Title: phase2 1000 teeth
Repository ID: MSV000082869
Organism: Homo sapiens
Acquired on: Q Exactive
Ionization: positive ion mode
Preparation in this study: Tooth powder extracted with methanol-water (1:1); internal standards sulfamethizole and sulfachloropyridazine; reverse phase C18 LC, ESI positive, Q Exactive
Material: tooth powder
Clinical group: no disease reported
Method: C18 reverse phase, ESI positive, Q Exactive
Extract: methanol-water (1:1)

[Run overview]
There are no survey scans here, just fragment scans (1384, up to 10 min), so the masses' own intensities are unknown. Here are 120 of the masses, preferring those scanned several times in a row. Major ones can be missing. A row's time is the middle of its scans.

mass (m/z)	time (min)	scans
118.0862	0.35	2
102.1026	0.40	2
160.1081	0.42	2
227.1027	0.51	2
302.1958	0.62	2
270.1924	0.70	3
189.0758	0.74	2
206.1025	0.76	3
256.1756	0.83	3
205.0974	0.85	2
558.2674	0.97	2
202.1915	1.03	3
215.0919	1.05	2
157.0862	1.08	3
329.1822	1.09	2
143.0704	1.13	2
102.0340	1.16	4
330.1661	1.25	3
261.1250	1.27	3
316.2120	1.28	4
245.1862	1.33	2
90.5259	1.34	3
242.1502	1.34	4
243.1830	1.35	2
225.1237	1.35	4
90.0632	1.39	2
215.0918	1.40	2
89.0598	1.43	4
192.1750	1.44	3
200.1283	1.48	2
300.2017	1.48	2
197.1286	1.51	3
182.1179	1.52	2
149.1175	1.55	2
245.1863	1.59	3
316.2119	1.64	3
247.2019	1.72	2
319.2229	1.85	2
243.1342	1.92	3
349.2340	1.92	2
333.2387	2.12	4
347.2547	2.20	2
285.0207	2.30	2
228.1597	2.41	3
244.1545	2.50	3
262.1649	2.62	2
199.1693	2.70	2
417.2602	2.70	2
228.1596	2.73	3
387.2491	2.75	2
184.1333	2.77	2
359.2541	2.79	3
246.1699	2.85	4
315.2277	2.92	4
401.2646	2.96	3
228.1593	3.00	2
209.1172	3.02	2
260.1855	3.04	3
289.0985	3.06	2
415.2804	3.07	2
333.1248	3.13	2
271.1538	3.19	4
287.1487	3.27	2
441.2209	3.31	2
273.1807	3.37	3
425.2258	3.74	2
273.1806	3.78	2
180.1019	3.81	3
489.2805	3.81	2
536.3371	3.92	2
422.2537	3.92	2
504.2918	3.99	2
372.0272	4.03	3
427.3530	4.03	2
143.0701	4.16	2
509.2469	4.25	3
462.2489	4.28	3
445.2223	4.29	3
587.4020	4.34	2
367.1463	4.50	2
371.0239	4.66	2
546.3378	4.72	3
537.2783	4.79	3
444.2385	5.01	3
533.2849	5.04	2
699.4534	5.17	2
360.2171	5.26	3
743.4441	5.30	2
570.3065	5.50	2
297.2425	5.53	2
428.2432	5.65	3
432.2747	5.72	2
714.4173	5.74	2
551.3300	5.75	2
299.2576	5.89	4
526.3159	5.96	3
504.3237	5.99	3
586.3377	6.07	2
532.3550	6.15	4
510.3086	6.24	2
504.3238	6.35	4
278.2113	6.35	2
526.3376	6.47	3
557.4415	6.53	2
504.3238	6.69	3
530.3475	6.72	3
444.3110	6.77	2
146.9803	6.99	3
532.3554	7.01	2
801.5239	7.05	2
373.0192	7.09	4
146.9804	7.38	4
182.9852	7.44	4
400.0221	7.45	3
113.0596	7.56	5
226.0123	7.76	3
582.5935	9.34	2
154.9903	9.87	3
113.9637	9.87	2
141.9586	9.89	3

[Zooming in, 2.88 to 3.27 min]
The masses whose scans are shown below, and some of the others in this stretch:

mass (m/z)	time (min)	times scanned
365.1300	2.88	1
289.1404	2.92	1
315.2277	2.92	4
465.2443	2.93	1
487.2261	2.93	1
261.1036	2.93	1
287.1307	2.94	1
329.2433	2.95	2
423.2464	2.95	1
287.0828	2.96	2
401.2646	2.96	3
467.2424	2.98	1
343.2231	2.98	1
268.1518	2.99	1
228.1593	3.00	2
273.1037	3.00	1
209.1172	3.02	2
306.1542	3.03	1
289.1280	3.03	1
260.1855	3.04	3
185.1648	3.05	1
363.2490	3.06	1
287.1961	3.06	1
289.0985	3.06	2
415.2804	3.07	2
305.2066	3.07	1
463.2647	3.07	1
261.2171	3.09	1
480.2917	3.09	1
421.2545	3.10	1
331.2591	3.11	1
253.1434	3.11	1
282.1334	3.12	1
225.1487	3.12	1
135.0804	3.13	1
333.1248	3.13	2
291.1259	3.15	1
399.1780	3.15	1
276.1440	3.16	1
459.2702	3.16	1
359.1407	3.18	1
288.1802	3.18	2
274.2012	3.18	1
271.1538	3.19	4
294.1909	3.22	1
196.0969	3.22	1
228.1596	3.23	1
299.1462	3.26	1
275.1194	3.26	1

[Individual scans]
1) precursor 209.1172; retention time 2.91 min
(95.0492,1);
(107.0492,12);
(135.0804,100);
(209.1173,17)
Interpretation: The ion is C12H17O3+.
Peak formulas, by exact mass: 107.0492 C7H7O+; 135.0804 C9H11O+ (C3H6O2 lost); 209.1173 C12H17O3+ (precursor)

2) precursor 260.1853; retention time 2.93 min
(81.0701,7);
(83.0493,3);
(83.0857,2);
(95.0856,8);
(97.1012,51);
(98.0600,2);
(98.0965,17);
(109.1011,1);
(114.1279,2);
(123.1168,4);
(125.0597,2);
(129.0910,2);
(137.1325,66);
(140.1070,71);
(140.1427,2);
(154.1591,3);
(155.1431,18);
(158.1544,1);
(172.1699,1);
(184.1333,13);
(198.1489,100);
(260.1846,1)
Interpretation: The ion is C13H26NO4+.
Peak formulas, by exact mass: 81.0701 C6H9+; 95.0856 C7H11+; 97.1012 C7H13+; 98.0965 C6H12N+; 123.1168 C9H15+; 137.1325 C10H17+; 140.1070 C8H14NO+; 155.1431 C10H19O+; 184.1333 C10H18NO2+ (C3H8O2 lost); 198.1489 C11H20NO2+ (C2H6O2 lost); 260.1846 C13H26NO4+ (precursor)

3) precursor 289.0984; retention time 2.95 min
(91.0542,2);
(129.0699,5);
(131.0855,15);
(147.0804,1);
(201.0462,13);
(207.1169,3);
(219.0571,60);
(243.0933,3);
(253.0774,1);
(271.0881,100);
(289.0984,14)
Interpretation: Ion C16H18O3P+, likely [M+H]+ of C16H17O3P; structure open.
Peak formulas, by exact mass: 129.0699 C10H9+; 131.0855 C10H11+; 289.0984 C16H18O3P+ (precursor)
Ranked candidates for C16H17O3P [M+H]+: 3-diphenylphosphoryl-2-methylpropanoic acid, CC(CP(=O)(c1ccccc1)c1ccccc1)C(=O)O: 0.17; 2-diphenylphosphorylbutanoic acid, CCC(C(=O)O)P(=O)(c1ccccc1)c1ccccc1: 0.12; 2-diphenylphosphoryl-1-[(2S)-oxiran-2-yl]ethanol, O=P(CC(O)C1CO1)(c1ccccc1)c1ccccc1: 0.08; 4-diphenylphosphorylbut-3-ene-1,2-diol, O=P(C=CC(O)CO)(c1ccccc1)c1ccccc1: 0.07; none of these: 0.56

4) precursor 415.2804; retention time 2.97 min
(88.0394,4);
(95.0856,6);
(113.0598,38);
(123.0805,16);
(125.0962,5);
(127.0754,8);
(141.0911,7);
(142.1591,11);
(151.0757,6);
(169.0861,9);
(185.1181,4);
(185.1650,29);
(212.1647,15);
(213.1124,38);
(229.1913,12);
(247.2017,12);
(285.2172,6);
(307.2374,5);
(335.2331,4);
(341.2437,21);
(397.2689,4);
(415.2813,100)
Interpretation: Ion C21H39N2O6+, likely [M+H]+ of C21H38N2O6; structure open.
Peak formulas, by exact mass: 88.0394 C3H6NO2+; 95.0856 C7H11+; 113.0598 C6H9O2+; 123.0805 C8H11O+; 125.0962 C8H13O+; 127.0754 C7H11O2+; 141.0911 C8H13O2+; 142.1591 C9H20N+; 151.0757 C9H11O2+; 169.0861 C9H13O3+; 185.1181 C10H17O3+; 185.1650 C10H21N2O+; 212.1647 C12H22NO2+; 213.1124 C11H17O4+; 229.1913 C12H25N2O2+; 247.2017 C12H27N2O3+; 285.2172 C15H29N2O3+; 307.2374 C18H31N2O2+; 335.2331 C19H31N2O3+; 341.2437 C18H33N2O4+ (C3H6O2 lost); 397.2689 C21H37N2O5+ (H2O lost); 415.2813 C21H39N2O6+ (precursor)

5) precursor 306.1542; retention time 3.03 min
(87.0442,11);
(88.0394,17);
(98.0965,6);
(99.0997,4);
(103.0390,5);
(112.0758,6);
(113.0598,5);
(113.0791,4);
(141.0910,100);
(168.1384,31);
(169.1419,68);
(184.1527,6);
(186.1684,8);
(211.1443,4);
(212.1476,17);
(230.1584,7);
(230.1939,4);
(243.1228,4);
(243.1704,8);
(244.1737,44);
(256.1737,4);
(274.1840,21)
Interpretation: Fragments with one fitting formula: 103.0390 C4H7O3+, 98.0965 C6H12N+, 88.0394 C3H6NO2+, 87.0442 C4H7O2+. Formula: undetermined. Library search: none.

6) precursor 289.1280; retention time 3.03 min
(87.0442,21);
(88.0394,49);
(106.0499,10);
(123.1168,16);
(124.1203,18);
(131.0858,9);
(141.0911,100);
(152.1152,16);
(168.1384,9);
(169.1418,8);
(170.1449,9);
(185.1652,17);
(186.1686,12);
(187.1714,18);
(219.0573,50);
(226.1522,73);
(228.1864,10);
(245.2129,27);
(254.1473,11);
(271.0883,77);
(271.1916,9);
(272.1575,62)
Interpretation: Fragments with one fitting formula: 123.1168 C9H15+, 106.0499 C3H8NO3+, 88.0394 C3H6NO2+, 87.0442 C4H7O2+. Formula: undetermined. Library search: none.

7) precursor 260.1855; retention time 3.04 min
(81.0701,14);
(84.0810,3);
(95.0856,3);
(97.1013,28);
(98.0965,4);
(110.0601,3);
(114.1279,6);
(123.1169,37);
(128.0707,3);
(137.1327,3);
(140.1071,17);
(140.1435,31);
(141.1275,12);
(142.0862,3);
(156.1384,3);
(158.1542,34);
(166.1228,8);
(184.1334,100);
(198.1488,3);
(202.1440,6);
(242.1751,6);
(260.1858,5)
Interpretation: The ion is C13H26NO4+.
Peak formulas, by exact mass: 81.0701 C6H9+; 97.1013 C7H13+; 114.1279 C7H16N+; 123.1169 C9H15+; 140.1071 C8H14NO+; 140.1435 C9H18N+; 141.1275 C9H17O+; 158.1542 C9H20NO+; 166.1228 C10H16NO+; 184.1334 C10H18NO2+ (C3H8O2 lost); 202.1440 C10H20NO3+ (C3H6O lost); 242.1751 C13H24NO3+ (H2O lost); 260.1858 C13H26NO4+ (precursor)

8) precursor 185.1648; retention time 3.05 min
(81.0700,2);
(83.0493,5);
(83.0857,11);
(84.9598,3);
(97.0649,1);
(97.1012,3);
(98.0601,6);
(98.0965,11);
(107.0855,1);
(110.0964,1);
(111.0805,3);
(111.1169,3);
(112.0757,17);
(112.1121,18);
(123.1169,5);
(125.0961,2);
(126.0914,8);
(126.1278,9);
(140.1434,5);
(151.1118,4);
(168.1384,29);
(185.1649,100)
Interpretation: The ion is C10H21N2O+.
Peak formulas, by exact mass: 81.0700 C6H9+; 83.0493 C5H7O+; 83.0857 C6H11+; 97.0649 C6H9O+ (C4H12N2 lost); 97.1012 C7H13+ (C3H8N2O lost); 98.0601 C5H8NO+ (C5H13N lost); 98.0965 C6H12N+ (C4H9NO lost); 107.0855 C8H11+; 111.0805 C7H11O+ (C3H10N2 lost); 111.1169 C8H15+ (C2H6N2O lost); 112.0757 C6H10NO+ (C4H11N lost); 112.1121 C7H14N+ (C3H7NO lost); 123.1169 C9H15+ (CH6N2O lost); 125.0961 C8H13O+ (C2H8N2 lost); 126.0914 C7H12NO+ (C3H9N lost); 126.1278 C8H16N+ (C2H5NO lost); 140.1434 C9H18N+ (CH3NO lost); 168.1384 C10H18NO+ (NH3 lost); 185.1649 C10H21N2O+ (precursor)

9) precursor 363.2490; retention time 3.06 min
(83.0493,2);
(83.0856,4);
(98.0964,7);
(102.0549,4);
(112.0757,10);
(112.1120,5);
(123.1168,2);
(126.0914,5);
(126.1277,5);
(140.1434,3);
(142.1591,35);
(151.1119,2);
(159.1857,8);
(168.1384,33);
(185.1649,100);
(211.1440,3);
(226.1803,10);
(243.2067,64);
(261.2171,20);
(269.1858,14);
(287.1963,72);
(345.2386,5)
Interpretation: Ion C17H35N2O6+, likely [M+H]+ of C17H34N2O6; structure open.
Peak formulas, by exact mass: 98.0964 C6H12N+; 112.0757 C6H10NO+; 112.1120 C7H14N+; 126.0914 C7H12NO+; 126.1277 C8H16N+; 142.1591 C9H20N+; 159.1857 C9H23N2+; 168.1384 C10H18NO+; 185.1649 C10H21N2O+; 226.1803 C13H24NO2+; 243.2067 C13H27N2O2+; 261.2171 C13H29N2O3+; 269.1858 C14H25N2O3+; 287.1963 C14H27N2O4+ (C3H8O2 lost); 345.2386 C17H33N2O5+ (H2O lost)
Ranked candidates for C17H34N2O6 [M+H]+: O=C(NCCCCCCCCCNC(=O)OCCCO)OCCCO (in silico): 0.15; none of these: 0.85

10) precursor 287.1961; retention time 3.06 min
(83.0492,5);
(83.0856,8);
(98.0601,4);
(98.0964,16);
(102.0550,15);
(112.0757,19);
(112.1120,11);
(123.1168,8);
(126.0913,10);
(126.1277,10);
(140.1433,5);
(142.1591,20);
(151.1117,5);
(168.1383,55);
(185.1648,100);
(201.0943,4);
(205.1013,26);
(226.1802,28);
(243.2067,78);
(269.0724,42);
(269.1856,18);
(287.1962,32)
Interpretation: Ion C14H27N2O4+, likely [M+H]+ of C14H26N2O4; structure open.
Peak formulas, by exact mass: 83.0492 C5H7O+; 83.0856 C6H11+; 98.0601 C5H8NO+; 98.0964 C6H12N+; 102.0550 C4H8NO2+; 112.0757 C6H10NO+; 112.1120 C7H14N+; 123.1168 C9H15+; 126.0913 C7H12NO+; 126.1277 C8H16N+; 140.1433 C9H18N+; 142.1591 C9H20N+; 151.1117 C10H15O+; 168.1383 C10H18NO+; 185.1648 C10H21N2O+; 226.1802 C13H24NO2+ (CH3NO2 lost); 243.2067 C13H27N2O2+ (CO2 lost); 269.1856 C14H25N2O3+ (H2O lost); 287.1962 C14H27N2O4+ (precursor)

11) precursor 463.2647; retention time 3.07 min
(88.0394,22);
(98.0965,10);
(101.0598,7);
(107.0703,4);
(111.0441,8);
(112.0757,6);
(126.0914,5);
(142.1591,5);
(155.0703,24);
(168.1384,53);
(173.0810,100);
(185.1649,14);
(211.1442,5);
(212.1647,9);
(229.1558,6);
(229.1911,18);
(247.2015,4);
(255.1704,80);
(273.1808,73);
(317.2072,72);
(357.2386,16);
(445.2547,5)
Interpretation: Ion C21H39N2O9+, likely [M+H]+ of C21H38N2O9; structure open.
Peak formulas, by exact mass: 88.0394 C3H6NO2+; 98.0965 C6H12N+; 101.0598 C5H9O2+; 107.0703 C4H11O3+; 111.0441 C6H7O2+; 112.0757 C6H10NO+; 126.0914 C7H12NO+; 142.1591 C9H20N+; 155.0703 C8H11O3+; 168.1384 C10H18NO+; 173.0810 C8H13O4+; 185.1649 C10H21N2O+; 211.1442 C11H19N2O2+; 212.1647 C12H22NO2+; 229.1558 C11H21N2O3+; 229.1911 C12H25N2O2+; 247.2015 C12H27N2O3+; 255.1704 C13H23N2O3+; 273.1808 C13H25N2O4+; 317.2072 C15H29N2O5+; 357.2386 C18H33N2O5+; 445.2547 C21H37N2O8+ (H2O lost)

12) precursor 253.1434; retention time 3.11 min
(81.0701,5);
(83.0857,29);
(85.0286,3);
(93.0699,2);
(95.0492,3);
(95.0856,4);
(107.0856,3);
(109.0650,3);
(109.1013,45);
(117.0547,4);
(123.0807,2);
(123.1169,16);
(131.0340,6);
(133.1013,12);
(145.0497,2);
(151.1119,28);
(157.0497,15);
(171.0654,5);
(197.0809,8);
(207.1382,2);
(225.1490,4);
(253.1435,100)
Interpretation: The ion is C14H21O4+.
Peak formulas, by exact mass: 81.0701 C6H9+; 83.0857 C6H11+; 85.0286 C4H5O2+; 95.0492 C6H7O+; 95.0856 C7H11+; 107.0856 C8H11+; 109.0650 C7H9O+; 109.1013 C8H13+; 117.0547 C5H9O3+; 123.1169 C9H15+; 131.0340 C5H7O4+; 133.1013 C10H13+; 145.0497 C6H9O4+; 151.1119 C10H15O+; 157.0497 C7H9O4+ (C7H12 lost); 171.0654 C8H11O4+ (C6H10 lost); 197.0809 C10H13O4+ (C4H8 lost); 207.1382 C13H19O2+ (CH2O2 lost); 225.1490 C13H21O3+ (CO lost); 253.1435 C14H21O4+ (precursor)

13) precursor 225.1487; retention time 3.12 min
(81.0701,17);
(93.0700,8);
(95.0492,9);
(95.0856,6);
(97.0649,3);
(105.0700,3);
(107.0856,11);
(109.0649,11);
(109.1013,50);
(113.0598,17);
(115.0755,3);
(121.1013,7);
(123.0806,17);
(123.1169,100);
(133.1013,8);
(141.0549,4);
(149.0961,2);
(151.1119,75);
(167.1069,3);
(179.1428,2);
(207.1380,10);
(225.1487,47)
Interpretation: The ion is C13H21O3+.
Peak formulas, by exact mass: 81.0701 C6H9+; 93.0700 C7H9+; 95.0492 C6H7O+; 95.0856 C7H11+; 107.0856 C8H11+; 109.0649 C7H9O+; 109.1013 C8H13+; 113.0598 C6H9O2+; 121.1013 C9H13+; 123.0806 C8H11O+; 123.1169 C9H15+; 133.1013 C10H13+ (C3H8O3 lost); 151.1119 C10H15O+ (C3H6O2 lost); 207.1380 C13H19O2+ (H2O lost); 225.1487 C13H21O3+ (precursor)

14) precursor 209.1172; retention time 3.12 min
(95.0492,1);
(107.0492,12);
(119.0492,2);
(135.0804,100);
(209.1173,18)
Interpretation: The ion is C12H17O3+.
Peak formulas, by exact mass: 107.0492 C7H7O+; 135.0804 C9H11O+ (C3H6O2 lost); 209.1173 C12H17O3+ (precursor)

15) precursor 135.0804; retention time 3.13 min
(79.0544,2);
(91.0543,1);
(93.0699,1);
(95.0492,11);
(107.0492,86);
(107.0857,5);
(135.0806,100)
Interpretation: The ion is C9H11O+. Likely class: Phenol ethers.
Peak formulas, by exact mass: 95.0492 C6H7O+ (C3H4 lost); 107.0492 C7H7O+ (C2H4 lost); 107.0857 C8H11+ (CO lost); 135.0806 C9H11O+ (precursor)

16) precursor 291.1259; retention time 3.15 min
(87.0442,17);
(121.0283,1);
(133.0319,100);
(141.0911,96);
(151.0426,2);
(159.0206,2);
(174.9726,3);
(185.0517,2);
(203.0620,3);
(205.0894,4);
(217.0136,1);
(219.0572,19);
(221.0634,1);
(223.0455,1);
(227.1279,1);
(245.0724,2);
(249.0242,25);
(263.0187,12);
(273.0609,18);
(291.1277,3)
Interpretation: Fragments with one fitting formula: 87.0442 C4H7O2+. Ranked ion formulas (unconfirmed): C13H23O5S+ 0.14. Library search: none.

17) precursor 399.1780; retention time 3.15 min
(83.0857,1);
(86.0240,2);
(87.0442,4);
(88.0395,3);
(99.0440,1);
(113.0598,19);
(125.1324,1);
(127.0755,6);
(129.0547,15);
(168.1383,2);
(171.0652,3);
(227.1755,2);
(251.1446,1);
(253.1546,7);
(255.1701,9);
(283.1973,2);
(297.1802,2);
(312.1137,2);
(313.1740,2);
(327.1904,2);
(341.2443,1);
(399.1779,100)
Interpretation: Ion formula probably C21H28NaO6+.
Peak formulas, by exact mass: 83.0857 C6H11+; 87.0442 C4H7O2+; 99.0440 C5H7O2+; 113.0598 C6H9O2+; 125.1324 C9H17+; 127.0755 C7H11O2+; 129.0547 C6H9O3+; 171.0652 C8H11O4+; 251.1446 C18H19O+; 399.1779 C21H28NaO6+ (precursor)

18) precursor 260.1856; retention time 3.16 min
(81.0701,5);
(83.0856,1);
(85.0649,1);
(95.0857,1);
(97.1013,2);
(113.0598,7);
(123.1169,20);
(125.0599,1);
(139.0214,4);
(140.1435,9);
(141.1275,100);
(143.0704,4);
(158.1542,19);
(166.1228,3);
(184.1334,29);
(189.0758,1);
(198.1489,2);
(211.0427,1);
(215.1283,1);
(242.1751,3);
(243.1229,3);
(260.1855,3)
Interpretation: The ion is C13H26NO4+.
Peak formulas, by exact mass: 81.0701 C6H9+; 113.0598 C6H9O2+; 123.1169 C9H15+; 140.1435 C9H18N+; 141.1275 C9H17O+; 158.1542 C9H20NO+; 184.1334 C10H18NO2+ (C3H8O2 lost); 260.1855 C13H26NO4+ (precursor)

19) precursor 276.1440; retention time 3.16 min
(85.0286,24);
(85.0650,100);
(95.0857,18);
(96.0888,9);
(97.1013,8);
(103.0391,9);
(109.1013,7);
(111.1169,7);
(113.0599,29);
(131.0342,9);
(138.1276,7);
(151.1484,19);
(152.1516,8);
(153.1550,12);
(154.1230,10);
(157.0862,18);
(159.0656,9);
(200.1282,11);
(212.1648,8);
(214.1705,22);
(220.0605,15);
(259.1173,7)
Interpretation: Ion formula probably C12H22NO6+.
Peak formulas, by exact mass: 85.0286 C4H5O2+; 85.0650 C5H9O+; 95.0857 C7H11+; 97.1013 C7H13+; 103.0391 C4H7O3+; 109.1013 C8H13+; 111.1169 C8H15+; 113.0599 C6H9O2+; 131.0342 C5H7O4+; 138.1276 C9H16N+; 151.1484 C11H19+; 154.1230 C9H16NO+; 157.0862 C8H13O3+; 159.0656 C7H11O4+; 200.1282 C10H18NO3+ (C2H4O3 lost); 259.1173 C12H19O6+ (NH3 lost)

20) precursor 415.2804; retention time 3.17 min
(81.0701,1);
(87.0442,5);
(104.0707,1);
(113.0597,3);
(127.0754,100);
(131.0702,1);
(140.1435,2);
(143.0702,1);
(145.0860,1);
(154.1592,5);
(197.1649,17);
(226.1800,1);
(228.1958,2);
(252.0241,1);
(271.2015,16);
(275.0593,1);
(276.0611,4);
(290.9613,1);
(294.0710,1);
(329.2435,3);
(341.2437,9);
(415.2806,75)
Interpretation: Ion formula probably C21H39N2O6+.
Peak formulas, by exact mass: 87.0442 C4H7O2+; 127.0754 C7H11O2+; 154.1592 C10H20N+; 197.1649 C11H21N2O+; 271.2015 C14H27N2O3+; 341.2437 C18H33N2O4+ (C3H6O2 lost); 415.2806 C21H39N2O6+ (precursor)
Ranked candidates for C21H38N2O6 [M+H]+: C=C(C)C(=O)OCC(C)OC(=O)NCC(C)CC(C)(C)CCNC(=O)OCCC: 0.14; C=C(C)C(=O)OCC(C)OC(=O)NCC(C)(C)CC(C)CCNC(=O)OCCC: 0.11; none of these: 0.75

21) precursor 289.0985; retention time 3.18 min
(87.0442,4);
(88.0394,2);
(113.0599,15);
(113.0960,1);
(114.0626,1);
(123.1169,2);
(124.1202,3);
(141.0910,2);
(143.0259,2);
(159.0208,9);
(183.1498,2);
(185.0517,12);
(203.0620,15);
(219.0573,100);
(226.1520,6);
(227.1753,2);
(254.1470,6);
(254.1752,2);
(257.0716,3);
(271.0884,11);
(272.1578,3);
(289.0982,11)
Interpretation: Mass differences fit H2O to 271.0884. Ranked ion formulas (unconfirmed): C15H14FN2O3+ 0.73; C16H18O3P+ 0.24. If right, neutral C15H13FN2O3, [M+H]+. Under C15H14FN2O3+: assigned ions: 271.0884 C15H12FN2O2+, 219.0573 C11H8FN2O2+, 203.0620 C11H8FN2O+, 185.0517 C11H6FN2+, 159.0208 C5H4FN2O3+, 113.0599 C6H9O2+, 87.0442 C4H7O2+. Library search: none.

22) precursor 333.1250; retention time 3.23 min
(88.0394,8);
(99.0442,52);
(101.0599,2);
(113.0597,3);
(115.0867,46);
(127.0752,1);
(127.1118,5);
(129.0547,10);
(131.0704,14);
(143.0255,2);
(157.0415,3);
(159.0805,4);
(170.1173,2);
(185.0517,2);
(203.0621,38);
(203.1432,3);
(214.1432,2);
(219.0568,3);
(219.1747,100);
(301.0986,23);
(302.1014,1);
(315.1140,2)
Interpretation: Mass differences fit CH4O to 301.0986. Fragments with one fitting formula: 131.0704 C6H11O3+, 115.0867 C5H11N2O+, 99.0442 C5H7O2+, 88.0394 C3H6NO2+. Formula: undetermined. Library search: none.

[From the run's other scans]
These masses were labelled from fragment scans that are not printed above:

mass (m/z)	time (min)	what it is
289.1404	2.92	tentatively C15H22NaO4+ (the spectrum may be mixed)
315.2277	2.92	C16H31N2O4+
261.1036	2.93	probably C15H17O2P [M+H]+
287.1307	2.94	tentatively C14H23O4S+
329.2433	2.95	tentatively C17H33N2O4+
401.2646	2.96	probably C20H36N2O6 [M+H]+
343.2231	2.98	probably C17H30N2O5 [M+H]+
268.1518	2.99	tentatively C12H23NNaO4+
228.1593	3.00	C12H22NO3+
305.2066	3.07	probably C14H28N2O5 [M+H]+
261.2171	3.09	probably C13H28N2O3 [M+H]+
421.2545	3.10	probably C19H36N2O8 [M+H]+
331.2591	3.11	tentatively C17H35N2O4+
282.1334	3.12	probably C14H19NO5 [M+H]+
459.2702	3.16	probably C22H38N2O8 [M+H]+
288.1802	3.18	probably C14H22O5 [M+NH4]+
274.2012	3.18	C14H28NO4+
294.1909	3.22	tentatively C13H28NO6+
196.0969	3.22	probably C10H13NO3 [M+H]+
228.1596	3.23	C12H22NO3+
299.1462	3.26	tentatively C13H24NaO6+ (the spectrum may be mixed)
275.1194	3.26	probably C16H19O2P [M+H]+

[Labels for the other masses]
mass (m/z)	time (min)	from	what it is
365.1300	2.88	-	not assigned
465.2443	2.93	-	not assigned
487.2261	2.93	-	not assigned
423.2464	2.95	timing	probably [M+Na]+ of the molecule that gives 401.2646 (C20H36N2O6)
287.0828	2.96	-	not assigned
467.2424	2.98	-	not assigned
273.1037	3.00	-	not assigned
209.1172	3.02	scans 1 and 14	C12H17O3+
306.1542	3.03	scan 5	not assigned
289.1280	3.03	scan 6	not assigned
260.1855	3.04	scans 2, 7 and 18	C13H26NO4+
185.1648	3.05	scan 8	C10H21N2O+
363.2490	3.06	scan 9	probably C17H34N2O6 [M+H]+
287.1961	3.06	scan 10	probably C14H26N2O4 [M+H]+
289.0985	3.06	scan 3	probably C16H17O3P [M+H]+
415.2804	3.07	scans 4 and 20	probably C21H38N2O6 [M+H]+
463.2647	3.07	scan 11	probably C21H38N2O9 [M+H]+
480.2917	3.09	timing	probably [M+NH4]+ of the molecule that gives 463.2647 (C21H38N2O9)
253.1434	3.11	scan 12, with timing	probably [M+H-H2O]+ of the molecule that gives 288.1802 (C14H22O5)
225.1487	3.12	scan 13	C13H21O3+
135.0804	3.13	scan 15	C9H11O+
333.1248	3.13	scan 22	not assigned
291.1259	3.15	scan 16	not assigned
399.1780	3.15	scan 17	tentatively C21H28NaO6+
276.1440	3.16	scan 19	tentatively C12H22NO6+
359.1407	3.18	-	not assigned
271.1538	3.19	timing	probably [M+H]+ of the molecule that gives 288.1802 (C14H22O5)

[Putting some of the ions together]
- At 2.96 min, 2 masses probably come from one molecule, C20H36N2O6: 401.2646 [M+H]+ and 423.2464 [M+Na]+.
- At 3.07 min, 2 masses probably come from one molecule, C21H38N2O9: 463.2647 [M+H]+ and 480.2917 [M+NH4]+.
- At 3.18 min, 3 masses probably come from one molecule, C14H22O5: 288.1802 [M+NH4]+, 271.1538 [M+H]+ and 253.1434 [M+H-H2O]+.